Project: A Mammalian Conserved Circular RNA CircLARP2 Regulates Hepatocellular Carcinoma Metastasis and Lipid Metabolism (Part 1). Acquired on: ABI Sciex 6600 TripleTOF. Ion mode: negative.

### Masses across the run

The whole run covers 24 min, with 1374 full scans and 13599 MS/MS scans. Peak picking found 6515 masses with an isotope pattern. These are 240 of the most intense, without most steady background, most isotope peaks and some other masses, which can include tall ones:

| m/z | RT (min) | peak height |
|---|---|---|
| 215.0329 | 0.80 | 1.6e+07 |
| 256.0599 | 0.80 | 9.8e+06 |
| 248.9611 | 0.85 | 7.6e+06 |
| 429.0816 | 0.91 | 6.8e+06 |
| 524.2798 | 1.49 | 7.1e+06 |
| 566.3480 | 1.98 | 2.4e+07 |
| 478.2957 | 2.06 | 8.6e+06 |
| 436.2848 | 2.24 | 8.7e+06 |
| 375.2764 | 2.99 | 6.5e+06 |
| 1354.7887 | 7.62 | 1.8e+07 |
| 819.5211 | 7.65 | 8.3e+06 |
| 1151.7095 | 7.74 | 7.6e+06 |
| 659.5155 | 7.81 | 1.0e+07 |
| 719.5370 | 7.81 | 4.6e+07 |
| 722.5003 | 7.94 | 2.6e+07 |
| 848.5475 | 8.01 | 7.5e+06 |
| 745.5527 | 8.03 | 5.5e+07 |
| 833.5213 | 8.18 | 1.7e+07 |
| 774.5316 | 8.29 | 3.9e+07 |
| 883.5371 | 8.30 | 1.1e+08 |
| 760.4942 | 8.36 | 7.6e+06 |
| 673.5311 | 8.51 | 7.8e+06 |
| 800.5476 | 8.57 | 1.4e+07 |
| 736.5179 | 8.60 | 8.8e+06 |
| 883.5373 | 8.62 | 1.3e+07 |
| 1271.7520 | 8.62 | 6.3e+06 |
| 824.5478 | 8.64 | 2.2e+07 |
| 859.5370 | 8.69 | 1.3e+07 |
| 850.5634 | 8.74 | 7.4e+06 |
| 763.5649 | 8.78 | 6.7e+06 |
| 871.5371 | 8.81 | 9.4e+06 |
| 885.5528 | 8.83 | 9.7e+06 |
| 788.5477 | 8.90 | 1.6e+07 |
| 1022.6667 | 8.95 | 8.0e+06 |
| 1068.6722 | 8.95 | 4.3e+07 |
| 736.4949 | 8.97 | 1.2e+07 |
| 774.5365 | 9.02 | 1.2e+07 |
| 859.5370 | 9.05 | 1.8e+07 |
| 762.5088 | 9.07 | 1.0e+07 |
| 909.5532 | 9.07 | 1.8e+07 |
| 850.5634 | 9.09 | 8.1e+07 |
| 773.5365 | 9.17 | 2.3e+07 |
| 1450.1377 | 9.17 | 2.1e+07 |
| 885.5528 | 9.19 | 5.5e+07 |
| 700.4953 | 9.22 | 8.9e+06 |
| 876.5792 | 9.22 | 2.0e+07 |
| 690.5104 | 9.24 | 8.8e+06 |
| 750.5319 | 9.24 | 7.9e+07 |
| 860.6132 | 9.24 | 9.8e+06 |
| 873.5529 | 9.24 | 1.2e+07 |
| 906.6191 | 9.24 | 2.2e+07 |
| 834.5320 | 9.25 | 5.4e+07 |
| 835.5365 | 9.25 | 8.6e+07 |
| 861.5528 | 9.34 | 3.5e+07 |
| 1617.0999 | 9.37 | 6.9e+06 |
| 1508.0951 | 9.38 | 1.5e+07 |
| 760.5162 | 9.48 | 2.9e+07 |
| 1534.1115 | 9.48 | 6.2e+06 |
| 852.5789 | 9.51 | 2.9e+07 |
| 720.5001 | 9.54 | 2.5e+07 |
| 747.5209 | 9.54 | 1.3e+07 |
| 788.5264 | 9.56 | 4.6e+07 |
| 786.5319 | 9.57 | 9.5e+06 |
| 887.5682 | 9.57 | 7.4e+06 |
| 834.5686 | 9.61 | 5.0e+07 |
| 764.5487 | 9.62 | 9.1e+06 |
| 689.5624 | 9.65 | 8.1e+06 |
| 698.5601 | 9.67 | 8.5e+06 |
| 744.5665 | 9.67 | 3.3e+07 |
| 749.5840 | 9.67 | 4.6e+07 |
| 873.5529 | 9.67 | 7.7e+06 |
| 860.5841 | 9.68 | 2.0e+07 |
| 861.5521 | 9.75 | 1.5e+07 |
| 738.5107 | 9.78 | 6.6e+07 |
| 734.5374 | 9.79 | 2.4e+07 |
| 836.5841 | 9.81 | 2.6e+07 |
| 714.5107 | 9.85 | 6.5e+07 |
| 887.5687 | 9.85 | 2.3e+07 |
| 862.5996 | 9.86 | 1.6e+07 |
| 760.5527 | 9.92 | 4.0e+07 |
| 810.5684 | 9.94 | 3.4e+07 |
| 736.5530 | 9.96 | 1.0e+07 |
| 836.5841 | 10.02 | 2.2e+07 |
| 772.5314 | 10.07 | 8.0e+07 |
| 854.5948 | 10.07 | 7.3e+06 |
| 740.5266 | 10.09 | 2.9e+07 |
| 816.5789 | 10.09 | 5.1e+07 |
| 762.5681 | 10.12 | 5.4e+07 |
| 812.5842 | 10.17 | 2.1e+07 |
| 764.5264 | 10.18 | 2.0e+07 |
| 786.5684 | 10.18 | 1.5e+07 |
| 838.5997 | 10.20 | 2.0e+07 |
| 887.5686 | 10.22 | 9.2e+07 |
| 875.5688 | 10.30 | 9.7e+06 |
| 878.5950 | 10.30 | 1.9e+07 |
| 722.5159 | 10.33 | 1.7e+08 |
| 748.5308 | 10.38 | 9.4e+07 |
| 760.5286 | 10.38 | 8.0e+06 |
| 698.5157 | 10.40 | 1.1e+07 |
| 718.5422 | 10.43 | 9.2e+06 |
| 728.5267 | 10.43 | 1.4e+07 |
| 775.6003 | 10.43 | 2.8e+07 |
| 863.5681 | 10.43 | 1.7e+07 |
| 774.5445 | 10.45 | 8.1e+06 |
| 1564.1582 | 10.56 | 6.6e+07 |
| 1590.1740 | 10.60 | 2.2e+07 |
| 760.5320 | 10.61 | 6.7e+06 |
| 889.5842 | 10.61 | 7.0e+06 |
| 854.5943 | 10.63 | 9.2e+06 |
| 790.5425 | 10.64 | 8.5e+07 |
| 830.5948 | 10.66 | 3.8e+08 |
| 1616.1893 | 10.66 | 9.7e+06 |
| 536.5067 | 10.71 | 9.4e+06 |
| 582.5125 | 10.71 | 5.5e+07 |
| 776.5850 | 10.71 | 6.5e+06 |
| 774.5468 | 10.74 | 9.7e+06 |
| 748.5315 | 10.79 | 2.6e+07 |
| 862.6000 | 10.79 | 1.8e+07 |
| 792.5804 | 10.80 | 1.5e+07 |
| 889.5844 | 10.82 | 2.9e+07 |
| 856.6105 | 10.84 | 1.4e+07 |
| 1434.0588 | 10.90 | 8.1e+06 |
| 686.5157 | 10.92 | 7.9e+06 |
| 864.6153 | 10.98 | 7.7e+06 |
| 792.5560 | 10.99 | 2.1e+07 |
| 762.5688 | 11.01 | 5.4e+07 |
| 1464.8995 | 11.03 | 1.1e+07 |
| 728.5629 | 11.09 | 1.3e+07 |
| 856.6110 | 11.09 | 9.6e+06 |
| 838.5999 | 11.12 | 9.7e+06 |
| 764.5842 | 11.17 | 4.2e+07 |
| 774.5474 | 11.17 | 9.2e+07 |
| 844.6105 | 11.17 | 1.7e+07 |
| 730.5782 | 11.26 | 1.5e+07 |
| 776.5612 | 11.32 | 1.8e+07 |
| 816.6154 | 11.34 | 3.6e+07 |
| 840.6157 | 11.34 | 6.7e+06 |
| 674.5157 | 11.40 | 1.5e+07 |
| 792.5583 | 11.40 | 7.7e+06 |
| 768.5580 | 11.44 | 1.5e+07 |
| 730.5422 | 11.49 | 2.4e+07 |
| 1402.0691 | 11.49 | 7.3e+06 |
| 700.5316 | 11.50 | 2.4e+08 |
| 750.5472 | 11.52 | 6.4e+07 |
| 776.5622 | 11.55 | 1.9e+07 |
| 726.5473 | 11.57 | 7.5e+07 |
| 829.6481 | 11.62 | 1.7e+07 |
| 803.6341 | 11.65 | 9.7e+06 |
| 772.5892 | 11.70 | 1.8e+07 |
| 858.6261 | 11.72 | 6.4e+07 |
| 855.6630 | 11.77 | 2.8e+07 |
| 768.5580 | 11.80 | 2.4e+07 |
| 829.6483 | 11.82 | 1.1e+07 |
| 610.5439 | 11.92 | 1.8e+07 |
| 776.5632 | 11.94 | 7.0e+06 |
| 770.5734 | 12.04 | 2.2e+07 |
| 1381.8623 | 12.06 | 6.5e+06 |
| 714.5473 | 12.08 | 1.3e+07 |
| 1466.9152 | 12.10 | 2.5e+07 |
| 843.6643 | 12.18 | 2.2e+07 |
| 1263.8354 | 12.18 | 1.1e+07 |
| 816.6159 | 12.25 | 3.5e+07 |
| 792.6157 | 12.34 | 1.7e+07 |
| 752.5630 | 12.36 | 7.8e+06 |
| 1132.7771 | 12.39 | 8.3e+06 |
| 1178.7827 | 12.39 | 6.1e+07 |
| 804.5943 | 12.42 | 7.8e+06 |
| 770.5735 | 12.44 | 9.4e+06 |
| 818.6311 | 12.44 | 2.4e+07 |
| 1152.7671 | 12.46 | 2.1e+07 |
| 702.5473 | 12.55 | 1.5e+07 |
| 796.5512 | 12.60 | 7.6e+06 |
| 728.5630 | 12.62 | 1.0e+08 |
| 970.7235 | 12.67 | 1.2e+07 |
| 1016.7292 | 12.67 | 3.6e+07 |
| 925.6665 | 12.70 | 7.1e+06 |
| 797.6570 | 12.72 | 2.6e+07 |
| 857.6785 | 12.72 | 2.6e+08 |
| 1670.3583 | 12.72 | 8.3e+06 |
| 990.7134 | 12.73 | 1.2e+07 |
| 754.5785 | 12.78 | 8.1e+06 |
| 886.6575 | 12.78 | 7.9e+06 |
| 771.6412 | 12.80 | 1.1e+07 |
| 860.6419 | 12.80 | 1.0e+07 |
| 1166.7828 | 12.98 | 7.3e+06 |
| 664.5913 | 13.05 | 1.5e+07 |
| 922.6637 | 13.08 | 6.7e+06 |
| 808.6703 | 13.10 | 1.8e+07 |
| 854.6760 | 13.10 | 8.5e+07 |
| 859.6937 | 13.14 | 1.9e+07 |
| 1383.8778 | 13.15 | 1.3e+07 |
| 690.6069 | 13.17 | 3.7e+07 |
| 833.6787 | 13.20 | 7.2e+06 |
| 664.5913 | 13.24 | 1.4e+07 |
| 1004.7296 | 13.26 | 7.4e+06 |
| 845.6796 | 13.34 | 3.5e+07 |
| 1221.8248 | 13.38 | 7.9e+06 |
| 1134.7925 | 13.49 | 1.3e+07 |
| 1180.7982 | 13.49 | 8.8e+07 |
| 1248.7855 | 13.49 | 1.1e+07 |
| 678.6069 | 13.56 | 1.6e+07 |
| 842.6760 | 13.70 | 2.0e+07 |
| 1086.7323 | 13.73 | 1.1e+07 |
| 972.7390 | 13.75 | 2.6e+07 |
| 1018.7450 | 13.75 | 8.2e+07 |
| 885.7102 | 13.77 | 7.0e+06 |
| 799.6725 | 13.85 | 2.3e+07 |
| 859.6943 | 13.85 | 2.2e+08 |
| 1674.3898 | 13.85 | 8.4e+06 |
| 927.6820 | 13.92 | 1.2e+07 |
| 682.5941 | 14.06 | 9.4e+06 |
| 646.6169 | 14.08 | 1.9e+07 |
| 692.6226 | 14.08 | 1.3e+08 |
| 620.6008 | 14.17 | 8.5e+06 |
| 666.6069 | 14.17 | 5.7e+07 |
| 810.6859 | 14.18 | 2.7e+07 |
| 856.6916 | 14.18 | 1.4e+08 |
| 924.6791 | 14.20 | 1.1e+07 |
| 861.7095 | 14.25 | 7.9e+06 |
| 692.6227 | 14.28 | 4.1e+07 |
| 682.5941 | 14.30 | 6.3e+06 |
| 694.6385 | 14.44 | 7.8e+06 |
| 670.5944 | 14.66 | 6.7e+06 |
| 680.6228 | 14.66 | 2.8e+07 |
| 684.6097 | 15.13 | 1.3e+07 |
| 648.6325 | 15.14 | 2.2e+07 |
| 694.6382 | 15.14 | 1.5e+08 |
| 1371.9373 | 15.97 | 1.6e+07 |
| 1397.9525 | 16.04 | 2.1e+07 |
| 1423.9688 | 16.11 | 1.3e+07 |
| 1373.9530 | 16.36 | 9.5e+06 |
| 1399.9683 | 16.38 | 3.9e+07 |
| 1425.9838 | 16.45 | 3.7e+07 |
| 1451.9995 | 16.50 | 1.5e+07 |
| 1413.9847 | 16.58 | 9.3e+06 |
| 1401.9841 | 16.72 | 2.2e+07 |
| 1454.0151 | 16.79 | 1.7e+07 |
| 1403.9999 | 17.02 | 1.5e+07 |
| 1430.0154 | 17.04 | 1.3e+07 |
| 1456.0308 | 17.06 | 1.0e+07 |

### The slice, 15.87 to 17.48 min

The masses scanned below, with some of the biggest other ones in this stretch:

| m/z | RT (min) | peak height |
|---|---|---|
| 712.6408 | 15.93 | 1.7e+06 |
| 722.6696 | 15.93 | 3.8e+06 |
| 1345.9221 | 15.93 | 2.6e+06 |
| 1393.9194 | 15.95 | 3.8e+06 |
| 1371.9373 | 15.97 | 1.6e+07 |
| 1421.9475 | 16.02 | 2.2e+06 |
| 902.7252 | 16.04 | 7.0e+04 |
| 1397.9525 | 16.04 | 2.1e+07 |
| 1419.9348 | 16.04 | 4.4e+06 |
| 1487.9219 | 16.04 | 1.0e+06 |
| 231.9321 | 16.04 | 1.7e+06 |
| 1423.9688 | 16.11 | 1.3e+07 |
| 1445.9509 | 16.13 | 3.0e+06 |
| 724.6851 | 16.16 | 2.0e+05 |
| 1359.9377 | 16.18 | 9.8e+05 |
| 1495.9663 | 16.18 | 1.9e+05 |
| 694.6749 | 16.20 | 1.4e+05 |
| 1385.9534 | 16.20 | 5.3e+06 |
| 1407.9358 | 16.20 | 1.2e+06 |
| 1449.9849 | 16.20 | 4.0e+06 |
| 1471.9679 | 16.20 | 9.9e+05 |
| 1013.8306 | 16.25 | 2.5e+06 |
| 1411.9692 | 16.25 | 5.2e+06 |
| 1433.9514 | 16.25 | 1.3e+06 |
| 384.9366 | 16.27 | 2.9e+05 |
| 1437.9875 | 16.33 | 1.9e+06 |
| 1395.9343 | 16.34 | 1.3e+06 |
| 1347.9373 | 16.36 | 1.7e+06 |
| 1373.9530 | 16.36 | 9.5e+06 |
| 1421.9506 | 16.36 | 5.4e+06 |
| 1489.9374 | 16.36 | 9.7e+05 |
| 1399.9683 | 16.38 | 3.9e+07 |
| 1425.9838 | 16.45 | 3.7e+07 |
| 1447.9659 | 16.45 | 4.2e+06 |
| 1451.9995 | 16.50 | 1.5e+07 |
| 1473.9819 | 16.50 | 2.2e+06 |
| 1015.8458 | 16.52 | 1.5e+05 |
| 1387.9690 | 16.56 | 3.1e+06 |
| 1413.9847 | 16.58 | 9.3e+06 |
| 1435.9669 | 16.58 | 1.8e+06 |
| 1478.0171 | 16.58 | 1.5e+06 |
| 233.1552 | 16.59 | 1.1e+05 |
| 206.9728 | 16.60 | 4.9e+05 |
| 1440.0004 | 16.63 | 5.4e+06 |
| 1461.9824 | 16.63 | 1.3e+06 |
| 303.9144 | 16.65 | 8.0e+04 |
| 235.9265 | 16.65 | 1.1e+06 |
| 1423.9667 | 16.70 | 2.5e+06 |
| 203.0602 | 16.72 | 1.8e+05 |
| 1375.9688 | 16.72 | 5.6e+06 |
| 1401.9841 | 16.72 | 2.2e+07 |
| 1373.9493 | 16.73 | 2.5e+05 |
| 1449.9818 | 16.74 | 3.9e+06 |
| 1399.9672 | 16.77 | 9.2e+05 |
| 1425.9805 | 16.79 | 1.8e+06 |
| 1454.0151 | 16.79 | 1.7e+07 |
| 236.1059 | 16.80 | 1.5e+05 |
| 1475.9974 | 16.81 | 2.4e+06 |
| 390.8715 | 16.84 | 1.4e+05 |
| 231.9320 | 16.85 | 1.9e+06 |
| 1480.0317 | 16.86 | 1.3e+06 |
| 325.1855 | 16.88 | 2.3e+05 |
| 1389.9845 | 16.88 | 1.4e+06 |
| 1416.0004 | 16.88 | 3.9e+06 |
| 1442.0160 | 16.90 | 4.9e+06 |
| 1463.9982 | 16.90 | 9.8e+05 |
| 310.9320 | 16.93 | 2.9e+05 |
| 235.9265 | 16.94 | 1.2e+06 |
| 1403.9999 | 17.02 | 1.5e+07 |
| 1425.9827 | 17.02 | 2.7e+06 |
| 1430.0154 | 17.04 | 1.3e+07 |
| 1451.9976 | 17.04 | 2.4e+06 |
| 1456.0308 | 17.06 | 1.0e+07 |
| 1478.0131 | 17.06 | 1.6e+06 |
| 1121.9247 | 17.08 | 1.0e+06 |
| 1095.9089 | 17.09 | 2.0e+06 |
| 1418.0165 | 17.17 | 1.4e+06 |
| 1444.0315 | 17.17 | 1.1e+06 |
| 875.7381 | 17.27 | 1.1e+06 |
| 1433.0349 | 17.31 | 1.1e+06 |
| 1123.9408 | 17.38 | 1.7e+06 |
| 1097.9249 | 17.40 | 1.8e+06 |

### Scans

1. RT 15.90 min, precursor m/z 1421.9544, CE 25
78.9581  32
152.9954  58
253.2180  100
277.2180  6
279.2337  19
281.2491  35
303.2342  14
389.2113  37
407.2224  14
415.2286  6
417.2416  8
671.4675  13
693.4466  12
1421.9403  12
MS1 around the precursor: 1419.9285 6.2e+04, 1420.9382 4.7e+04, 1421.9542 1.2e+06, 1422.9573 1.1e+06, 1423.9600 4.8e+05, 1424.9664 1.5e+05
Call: Tentative composition C79H139O17P2-. Likely class: Glycerophospholipids. This scan alone may not settle the call.
Peak assignments:
- 1421.9403 precursor
- 417.2416 C21H38O6P-
- 415.2286 C28H31O3-
- 407.2224 C19H36O7P-
- 389.2113 C19H34O6P-
- 303.2342 C20H31O2-
- 281.2491 C18H33O2-
- 279.2337 C18H31O2-
- 277.2180 C18H29O2-
- 253.2180 C16H29O2-
- 152.9954 C3H6O5P-

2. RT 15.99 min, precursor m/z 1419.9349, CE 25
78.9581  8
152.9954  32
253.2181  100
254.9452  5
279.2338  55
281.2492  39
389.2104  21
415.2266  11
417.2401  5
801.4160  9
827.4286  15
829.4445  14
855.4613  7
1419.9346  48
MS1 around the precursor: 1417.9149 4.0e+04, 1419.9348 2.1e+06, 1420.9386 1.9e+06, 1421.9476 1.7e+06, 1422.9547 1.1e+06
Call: Tentatively the lipid CL 68:5 (C77H140O17P2, [M+Na-2H]-). Another ion of the same compound would help confirm this.
Peak assignments:
- 1419.9346 precursor
- 417.2401 C19H39NaO6P-
- 281.2492 C18H33O2-
- 279.2338 C18H31O2-
- 254.9452 C3H6NaO8P2-
- 253.2181 C16H29O2-

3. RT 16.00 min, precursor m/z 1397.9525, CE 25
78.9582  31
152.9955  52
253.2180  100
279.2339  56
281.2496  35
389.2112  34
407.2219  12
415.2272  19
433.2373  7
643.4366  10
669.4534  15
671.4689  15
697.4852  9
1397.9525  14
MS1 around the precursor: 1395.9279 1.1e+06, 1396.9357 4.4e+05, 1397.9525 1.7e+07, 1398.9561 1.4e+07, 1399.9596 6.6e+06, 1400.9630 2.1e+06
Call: Appears at about the same time as scan 2, and the two masses fit one molecule, C77H140O17P2, as [M+Na-2H]- there and [M-H]- here. Tentatively the lipid CL 68:5 (C77H140O17P2, [M-H]-). This scan alone may not settle the call.
Peak assignments:
- 1397.9525 precursor
- 433.2373 C21H38O7P-
- 415.2272 C21H36O6P-
- 407.2219 C19H36O7P-
- 389.2112 C19H34O6P-
- 281.2496 C18H33O2-
- 279.2339 C18H31O2-
- 253.2180 C16H29O2-
- 152.9955 C3H6O5P-

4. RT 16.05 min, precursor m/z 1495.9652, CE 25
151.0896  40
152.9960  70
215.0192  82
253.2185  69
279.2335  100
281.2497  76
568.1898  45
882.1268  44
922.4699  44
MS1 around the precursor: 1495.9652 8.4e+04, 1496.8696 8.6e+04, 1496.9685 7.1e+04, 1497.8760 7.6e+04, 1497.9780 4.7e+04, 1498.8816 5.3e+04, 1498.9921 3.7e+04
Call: Tentative composition C83H142NaO17P2-. Another ion of the same compound would help confirm this.
Peak assignments:
- 281.2497 C18H33O2-
- 279.2335 C18H31O2-
- 253.2185 C16H29O2-

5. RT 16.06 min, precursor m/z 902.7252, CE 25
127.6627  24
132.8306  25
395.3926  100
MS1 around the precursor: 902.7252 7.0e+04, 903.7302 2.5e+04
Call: Tentative composition C51H101NO9P-. This scan alone may not settle the call.

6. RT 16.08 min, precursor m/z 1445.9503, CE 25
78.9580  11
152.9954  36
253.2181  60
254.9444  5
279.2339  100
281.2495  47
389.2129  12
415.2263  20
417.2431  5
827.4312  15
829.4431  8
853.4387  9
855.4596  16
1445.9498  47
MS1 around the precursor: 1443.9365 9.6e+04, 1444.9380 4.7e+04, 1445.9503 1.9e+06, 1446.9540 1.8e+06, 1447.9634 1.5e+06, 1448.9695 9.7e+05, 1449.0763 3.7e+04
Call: Tentative composition C79H140NaO17P2-. Another ion of the same compound would help confirm this.
Peak assignments:
- 1445.9498 precursor
- 389.2129 C26H29O3-
- 281.2495 C18H33O2-
- 279.2339 C18H31O2-
- 254.9444 C3H6NaO8P2-
- 253.2181 C16H29O2-

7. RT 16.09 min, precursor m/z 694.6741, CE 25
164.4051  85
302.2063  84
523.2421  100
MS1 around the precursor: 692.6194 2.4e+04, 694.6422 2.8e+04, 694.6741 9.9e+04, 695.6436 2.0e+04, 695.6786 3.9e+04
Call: Tentative composition C44H88NO4-. This scan alone may not settle the call. Some main peaks are unassigned, so the spectrum may be mixed.

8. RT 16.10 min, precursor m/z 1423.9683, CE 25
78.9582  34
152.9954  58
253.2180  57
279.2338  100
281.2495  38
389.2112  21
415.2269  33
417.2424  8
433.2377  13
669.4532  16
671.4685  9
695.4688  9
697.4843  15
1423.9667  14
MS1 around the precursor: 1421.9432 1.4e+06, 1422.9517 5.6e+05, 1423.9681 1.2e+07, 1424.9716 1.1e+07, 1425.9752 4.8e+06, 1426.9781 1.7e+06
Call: Tentative composition C79H141O17P2-.
Peak assignments:
- 1423.9667 precursor
- 433.2377 C21H38O7P-
- 417.2424 C21H38O6P-
- 415.2269 C21H36O6P-
- 389.2112 C19H34O6P-
- 281.2495 C18H33O2-
- 279.2338 C18H31O2-
- 253.2180 C16H29O2-
- 152.9954 C3H6O5P-

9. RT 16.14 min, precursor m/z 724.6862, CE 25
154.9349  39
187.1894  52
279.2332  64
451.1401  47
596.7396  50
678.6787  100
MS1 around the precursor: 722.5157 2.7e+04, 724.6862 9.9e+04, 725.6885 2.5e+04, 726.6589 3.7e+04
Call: The ion is C45H90NO5-. This scan alone may not settle the call. Some main peaks are unassigned, so the spectrum may be mixed.

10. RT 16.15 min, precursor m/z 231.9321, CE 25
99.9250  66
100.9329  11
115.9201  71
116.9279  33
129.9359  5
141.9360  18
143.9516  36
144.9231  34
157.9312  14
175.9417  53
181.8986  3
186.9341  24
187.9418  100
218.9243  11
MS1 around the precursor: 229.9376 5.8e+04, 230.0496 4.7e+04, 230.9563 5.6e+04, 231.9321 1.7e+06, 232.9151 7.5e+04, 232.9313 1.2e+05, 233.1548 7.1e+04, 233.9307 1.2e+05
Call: Likely inorganic or metal-containing ion.

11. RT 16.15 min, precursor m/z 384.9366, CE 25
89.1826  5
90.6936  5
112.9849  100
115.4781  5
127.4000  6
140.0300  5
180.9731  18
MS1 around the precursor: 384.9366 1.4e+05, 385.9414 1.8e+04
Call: Likely salt cluster ion: C6O6F9Na2-. This scan alone may not settle the call.

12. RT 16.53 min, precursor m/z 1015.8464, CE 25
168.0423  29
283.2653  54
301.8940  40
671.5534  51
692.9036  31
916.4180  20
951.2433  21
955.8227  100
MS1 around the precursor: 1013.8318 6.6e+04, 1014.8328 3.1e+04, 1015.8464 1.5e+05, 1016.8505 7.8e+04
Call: Mass differences fit C2H4O2 to 955.8227.

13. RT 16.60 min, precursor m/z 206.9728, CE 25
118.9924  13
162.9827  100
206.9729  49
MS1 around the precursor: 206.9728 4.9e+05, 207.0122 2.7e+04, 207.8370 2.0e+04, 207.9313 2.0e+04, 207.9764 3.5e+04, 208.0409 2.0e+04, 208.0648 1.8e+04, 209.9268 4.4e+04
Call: Likely inorganic or metal-containing ion.

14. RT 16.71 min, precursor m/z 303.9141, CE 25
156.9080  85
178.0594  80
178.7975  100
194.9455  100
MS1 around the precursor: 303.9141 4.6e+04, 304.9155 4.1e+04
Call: Likely inorganic or metal-containing ion.

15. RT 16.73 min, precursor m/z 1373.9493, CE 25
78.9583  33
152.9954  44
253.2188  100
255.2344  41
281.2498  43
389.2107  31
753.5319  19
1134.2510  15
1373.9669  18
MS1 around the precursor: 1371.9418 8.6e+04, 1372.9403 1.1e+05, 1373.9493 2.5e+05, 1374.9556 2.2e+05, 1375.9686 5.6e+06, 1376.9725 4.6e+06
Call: Tentatively the lipid CL 66:4 (C75H138O17P2, [M-H]-). The selected precursor is its M+2 isotope peak.

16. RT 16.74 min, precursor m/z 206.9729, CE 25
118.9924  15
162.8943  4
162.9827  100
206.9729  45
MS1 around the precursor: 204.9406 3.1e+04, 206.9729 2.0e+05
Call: Likely inorganic or metal-containing ion.

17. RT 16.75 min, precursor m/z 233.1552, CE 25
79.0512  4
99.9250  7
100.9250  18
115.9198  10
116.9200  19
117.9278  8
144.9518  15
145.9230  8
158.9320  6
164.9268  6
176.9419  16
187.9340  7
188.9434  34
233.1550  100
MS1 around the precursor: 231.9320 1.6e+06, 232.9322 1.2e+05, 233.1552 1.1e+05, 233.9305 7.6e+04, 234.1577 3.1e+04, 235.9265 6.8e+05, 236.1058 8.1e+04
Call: Likely inorganic or metal-containing ion. The spectrum may be mixed.

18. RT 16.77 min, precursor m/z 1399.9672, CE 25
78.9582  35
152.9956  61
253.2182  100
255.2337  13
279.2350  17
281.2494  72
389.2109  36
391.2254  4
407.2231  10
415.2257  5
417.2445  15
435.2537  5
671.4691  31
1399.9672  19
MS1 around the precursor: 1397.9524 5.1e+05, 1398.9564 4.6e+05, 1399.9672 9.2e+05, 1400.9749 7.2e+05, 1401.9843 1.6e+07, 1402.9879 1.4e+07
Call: Tentative composition C77H141O17P2-. This scan alone may not settle the call.
Peak assignments:
- 1399.9672 precursor
- 435.2537 C21H40O7P-
- 417.2445 C28H33O3-
- 415.2257 C21H36O6P-
- 407.2231 C26H31O4-
- 389.2109 C19H34O6P-
- 281.2494 C18H33O2-
- 255.2337 C16H31O2-
- 253.2182 C16H29O2-
- 152.9956 C3H6O5P-

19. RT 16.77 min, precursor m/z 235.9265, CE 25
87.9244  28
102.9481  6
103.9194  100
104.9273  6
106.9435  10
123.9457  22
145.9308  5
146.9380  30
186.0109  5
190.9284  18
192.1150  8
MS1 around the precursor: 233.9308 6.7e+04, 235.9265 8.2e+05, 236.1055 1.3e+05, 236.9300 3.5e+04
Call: Likely inorganic or metal-containing ion.

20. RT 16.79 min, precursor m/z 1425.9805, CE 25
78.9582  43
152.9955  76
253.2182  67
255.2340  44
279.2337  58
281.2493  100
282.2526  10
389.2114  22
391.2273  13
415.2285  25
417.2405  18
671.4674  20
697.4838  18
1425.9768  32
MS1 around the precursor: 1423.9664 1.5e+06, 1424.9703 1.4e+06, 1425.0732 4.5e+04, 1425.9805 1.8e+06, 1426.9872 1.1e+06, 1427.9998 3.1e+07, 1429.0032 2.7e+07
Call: Tentative composition C79H143O17P2-. Likely class: Glycerophospholipids.
Peak assignments:
- 1425.9768 precursor
- 415.2285 C28H31O3-
- 391.2273 C19H36O6P-
- 389.2114 C19H34O6P-
- 281.2493 C18H33O2-
- 279.2337 C18H31O2-
- 255.2340 C16H31O2-
- 253.2182 C16H29O2-
- 152.9955 C3H6O5P-

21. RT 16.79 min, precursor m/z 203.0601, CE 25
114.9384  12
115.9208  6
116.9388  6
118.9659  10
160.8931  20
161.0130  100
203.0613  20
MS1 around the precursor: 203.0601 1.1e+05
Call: Formula candidates: C8H12ClN2O2- 0.15. Mass differences fit C3H6 to 161.0130.

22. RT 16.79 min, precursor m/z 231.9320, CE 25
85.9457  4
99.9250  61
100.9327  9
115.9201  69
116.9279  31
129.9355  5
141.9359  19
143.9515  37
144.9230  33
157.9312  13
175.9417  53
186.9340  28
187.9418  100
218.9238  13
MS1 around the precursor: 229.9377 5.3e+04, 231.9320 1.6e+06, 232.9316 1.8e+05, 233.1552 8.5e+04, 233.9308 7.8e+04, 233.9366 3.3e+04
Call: Likely inorganic or metal-containing ion.

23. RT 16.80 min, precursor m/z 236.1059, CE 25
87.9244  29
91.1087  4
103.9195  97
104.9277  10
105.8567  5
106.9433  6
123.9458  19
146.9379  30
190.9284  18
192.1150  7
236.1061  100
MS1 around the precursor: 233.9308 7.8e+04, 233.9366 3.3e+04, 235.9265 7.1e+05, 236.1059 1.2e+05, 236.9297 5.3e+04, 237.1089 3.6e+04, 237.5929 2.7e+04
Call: Likely inorganic or metal-containing ion. The spectrum may be mixed.

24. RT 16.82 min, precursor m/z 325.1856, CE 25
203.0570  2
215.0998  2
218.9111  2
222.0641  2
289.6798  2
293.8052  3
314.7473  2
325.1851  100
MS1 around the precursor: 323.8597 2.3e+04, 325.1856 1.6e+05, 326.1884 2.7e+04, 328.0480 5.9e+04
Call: Tentative composition C20H26N2P-. May be an in-source fragment.

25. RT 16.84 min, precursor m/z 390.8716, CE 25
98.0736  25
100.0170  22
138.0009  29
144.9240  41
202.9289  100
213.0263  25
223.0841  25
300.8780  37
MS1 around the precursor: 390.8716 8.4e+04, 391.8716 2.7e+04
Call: Likely inorganic or metal-containing ion. This scan alone may not settle the call.

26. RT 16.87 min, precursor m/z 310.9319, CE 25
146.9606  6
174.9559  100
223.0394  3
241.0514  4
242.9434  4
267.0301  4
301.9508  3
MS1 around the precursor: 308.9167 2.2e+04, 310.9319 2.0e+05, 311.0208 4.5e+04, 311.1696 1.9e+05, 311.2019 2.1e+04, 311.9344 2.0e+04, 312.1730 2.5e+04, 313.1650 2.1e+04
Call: Likely inorganic or metal-containing ion. The spectrum may be mixed.

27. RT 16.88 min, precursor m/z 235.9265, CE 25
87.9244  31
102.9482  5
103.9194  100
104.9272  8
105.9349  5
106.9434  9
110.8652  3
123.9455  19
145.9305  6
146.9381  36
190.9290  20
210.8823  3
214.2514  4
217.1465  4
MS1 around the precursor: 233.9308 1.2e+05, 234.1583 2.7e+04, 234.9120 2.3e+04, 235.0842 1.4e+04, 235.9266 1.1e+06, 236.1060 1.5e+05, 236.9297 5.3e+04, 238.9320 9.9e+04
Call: Likely inorganic or metal-containing ion.

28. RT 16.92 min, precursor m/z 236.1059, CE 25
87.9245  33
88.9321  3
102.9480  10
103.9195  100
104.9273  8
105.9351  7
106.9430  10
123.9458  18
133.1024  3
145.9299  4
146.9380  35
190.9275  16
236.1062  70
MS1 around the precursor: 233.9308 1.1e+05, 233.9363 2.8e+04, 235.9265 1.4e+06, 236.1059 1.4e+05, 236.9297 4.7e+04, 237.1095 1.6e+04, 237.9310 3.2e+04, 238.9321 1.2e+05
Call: Likely inorganic or metal-containing ion. The spectrum may be mixed.

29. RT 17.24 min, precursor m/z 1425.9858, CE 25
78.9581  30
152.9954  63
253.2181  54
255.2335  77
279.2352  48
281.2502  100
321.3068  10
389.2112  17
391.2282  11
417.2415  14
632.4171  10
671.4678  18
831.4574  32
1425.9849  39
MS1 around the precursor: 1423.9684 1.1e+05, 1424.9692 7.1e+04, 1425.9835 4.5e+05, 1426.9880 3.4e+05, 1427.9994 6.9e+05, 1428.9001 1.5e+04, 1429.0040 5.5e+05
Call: Tentative composition C79H143O17P2-.
Peak assignments:
- 1425.9849 precursor
- 417.2415 C21H38O6P-
- 391.2282 C26H31O3-
- 389.2112 C19H34O6P-
- 281.2502 C18H33O2-
- 255.2335 C16H31O2-
- 253.2181 C16H29O2-
- 152.9954 C3H6O5P-

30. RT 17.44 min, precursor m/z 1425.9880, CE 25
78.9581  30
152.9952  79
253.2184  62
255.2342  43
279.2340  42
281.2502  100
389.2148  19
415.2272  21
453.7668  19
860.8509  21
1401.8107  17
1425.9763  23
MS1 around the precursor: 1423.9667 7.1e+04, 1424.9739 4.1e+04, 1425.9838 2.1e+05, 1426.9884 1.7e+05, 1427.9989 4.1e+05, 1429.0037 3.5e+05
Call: Tentative composition C79H143O17P2-. Likely class: Glycerophospholipids.
Peak assignments:
- 1425.9763 precursor
- 415.2272 C21H36O6P-
- 281.2502 C18H33O2-
- 279.2340 C18H31O2-
- 255.2342 C16H31O2-
- 253.2184 C16H29O2-

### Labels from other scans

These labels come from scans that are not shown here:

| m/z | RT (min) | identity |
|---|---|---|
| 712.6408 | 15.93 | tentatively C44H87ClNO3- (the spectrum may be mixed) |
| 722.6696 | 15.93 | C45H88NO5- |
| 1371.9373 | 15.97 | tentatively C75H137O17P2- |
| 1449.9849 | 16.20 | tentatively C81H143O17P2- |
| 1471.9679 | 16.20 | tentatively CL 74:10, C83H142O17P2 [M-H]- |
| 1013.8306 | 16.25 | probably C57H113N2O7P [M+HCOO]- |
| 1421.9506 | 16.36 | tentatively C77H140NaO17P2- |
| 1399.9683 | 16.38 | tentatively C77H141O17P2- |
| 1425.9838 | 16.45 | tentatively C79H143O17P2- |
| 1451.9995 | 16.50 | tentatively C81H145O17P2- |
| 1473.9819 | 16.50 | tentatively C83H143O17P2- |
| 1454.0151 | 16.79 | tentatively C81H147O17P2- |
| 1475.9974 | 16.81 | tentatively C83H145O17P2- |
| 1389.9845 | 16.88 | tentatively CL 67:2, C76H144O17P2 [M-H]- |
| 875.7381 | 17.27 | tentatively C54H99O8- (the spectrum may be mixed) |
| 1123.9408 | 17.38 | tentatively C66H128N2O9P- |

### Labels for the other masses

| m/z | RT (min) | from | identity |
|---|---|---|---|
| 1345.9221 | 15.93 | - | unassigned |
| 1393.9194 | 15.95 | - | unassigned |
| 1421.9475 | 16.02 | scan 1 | tentatively C79H139O17P2- |
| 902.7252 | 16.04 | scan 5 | tentatively C51H101NO9P- |
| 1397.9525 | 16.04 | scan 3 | tentatively CL 68:5, C77H140O17P2 [M-H]- |
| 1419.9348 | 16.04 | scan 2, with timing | probably [M+Na-2H]- of the molecule that gives 1397.9525 (tentatively CL 68:5) |
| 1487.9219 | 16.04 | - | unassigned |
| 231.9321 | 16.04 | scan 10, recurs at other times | probably an inorganic or metal-containing ion (perhaps background, or a peak's tail) |
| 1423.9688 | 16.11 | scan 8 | tentatively C79H141O17P2- |
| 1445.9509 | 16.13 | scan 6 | tentatively C79H140NaO17P2- |
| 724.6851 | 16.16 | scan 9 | probably C45H90NO5- (the spectrum may be mixed) |
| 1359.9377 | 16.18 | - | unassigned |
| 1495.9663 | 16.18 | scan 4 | tentatively C83H142NaO17P2- |
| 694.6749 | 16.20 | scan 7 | tentatively C44H88NO4- (the spectrum may be mixed) |
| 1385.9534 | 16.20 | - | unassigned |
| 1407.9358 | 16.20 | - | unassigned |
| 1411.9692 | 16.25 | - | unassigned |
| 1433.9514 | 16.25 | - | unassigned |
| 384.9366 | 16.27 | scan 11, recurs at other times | probably a salt cluster ion (perhaps background, or a peak's tail) |
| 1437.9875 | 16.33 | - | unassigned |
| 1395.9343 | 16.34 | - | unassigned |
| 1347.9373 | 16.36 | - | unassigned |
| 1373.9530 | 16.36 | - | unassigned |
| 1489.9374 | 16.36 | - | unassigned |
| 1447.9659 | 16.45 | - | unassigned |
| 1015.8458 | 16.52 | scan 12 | unassigned |
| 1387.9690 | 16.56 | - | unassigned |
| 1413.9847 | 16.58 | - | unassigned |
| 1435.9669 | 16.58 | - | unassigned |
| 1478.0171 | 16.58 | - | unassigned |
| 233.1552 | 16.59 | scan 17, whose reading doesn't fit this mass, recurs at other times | unassigned (perhaps background, or a peak's tail) |
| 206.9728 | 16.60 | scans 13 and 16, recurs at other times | probably an inorganic or metal-containing ion (perhaps background, or a peak's tail) |
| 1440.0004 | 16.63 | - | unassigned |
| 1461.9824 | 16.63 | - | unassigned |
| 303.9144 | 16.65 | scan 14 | probably an inorganic or metal-containing ion |
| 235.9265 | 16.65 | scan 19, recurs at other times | probably an inorganic or metal-containing ion (perhaps background, or a peak's tail) |
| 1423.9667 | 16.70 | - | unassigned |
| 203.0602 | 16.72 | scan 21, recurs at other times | unassigned (perhaps background, or a peak's tail) |
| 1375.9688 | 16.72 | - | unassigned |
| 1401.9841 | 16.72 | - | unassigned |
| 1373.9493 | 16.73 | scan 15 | perhaps an isotope peak of C75H137O17P2- |
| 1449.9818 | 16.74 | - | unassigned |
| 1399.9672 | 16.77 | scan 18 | tentatively C77H141O17P2- |
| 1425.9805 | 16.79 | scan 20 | tentatively C79H143O17P2- |
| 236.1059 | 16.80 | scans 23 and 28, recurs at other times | probably an inorganic or metal-containing ion (perhaps background, or a peak's tail) |
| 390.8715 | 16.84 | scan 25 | probably an inorganic or metal-containing ion |
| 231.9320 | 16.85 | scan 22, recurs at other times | probably an inorganic or metal-containing ion (perhaps background, or a peak's tail) |
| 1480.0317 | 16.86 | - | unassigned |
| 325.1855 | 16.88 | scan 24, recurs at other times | tentatively C20H26N2P- (perhaps background, or a peak's tail) |
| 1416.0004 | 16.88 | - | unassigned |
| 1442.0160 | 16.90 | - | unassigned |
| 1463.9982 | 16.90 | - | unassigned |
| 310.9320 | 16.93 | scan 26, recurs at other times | probably an inorganic or metal-containing ion (perhaps background, or a peak's tail) |
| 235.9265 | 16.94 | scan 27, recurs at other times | probably an inorganic or metal-containing ion (perhaps background, or a peak's tail) |
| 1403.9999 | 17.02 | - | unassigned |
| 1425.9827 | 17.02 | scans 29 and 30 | tentatively C79H143O17P2- |
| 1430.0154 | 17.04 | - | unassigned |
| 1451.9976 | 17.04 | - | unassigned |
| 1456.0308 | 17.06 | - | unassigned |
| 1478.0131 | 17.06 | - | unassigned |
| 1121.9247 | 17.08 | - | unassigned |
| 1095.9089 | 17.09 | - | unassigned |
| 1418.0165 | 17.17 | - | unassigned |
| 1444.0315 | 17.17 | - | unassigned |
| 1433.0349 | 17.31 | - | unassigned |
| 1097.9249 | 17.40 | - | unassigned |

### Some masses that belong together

- At 16.04 min, 2 masses probably come from one molecule, tentatively CL 68:5 (C77H140O17P2): 1397.9525 [M-H]- and 1419.9348 [M+Na-2H]-.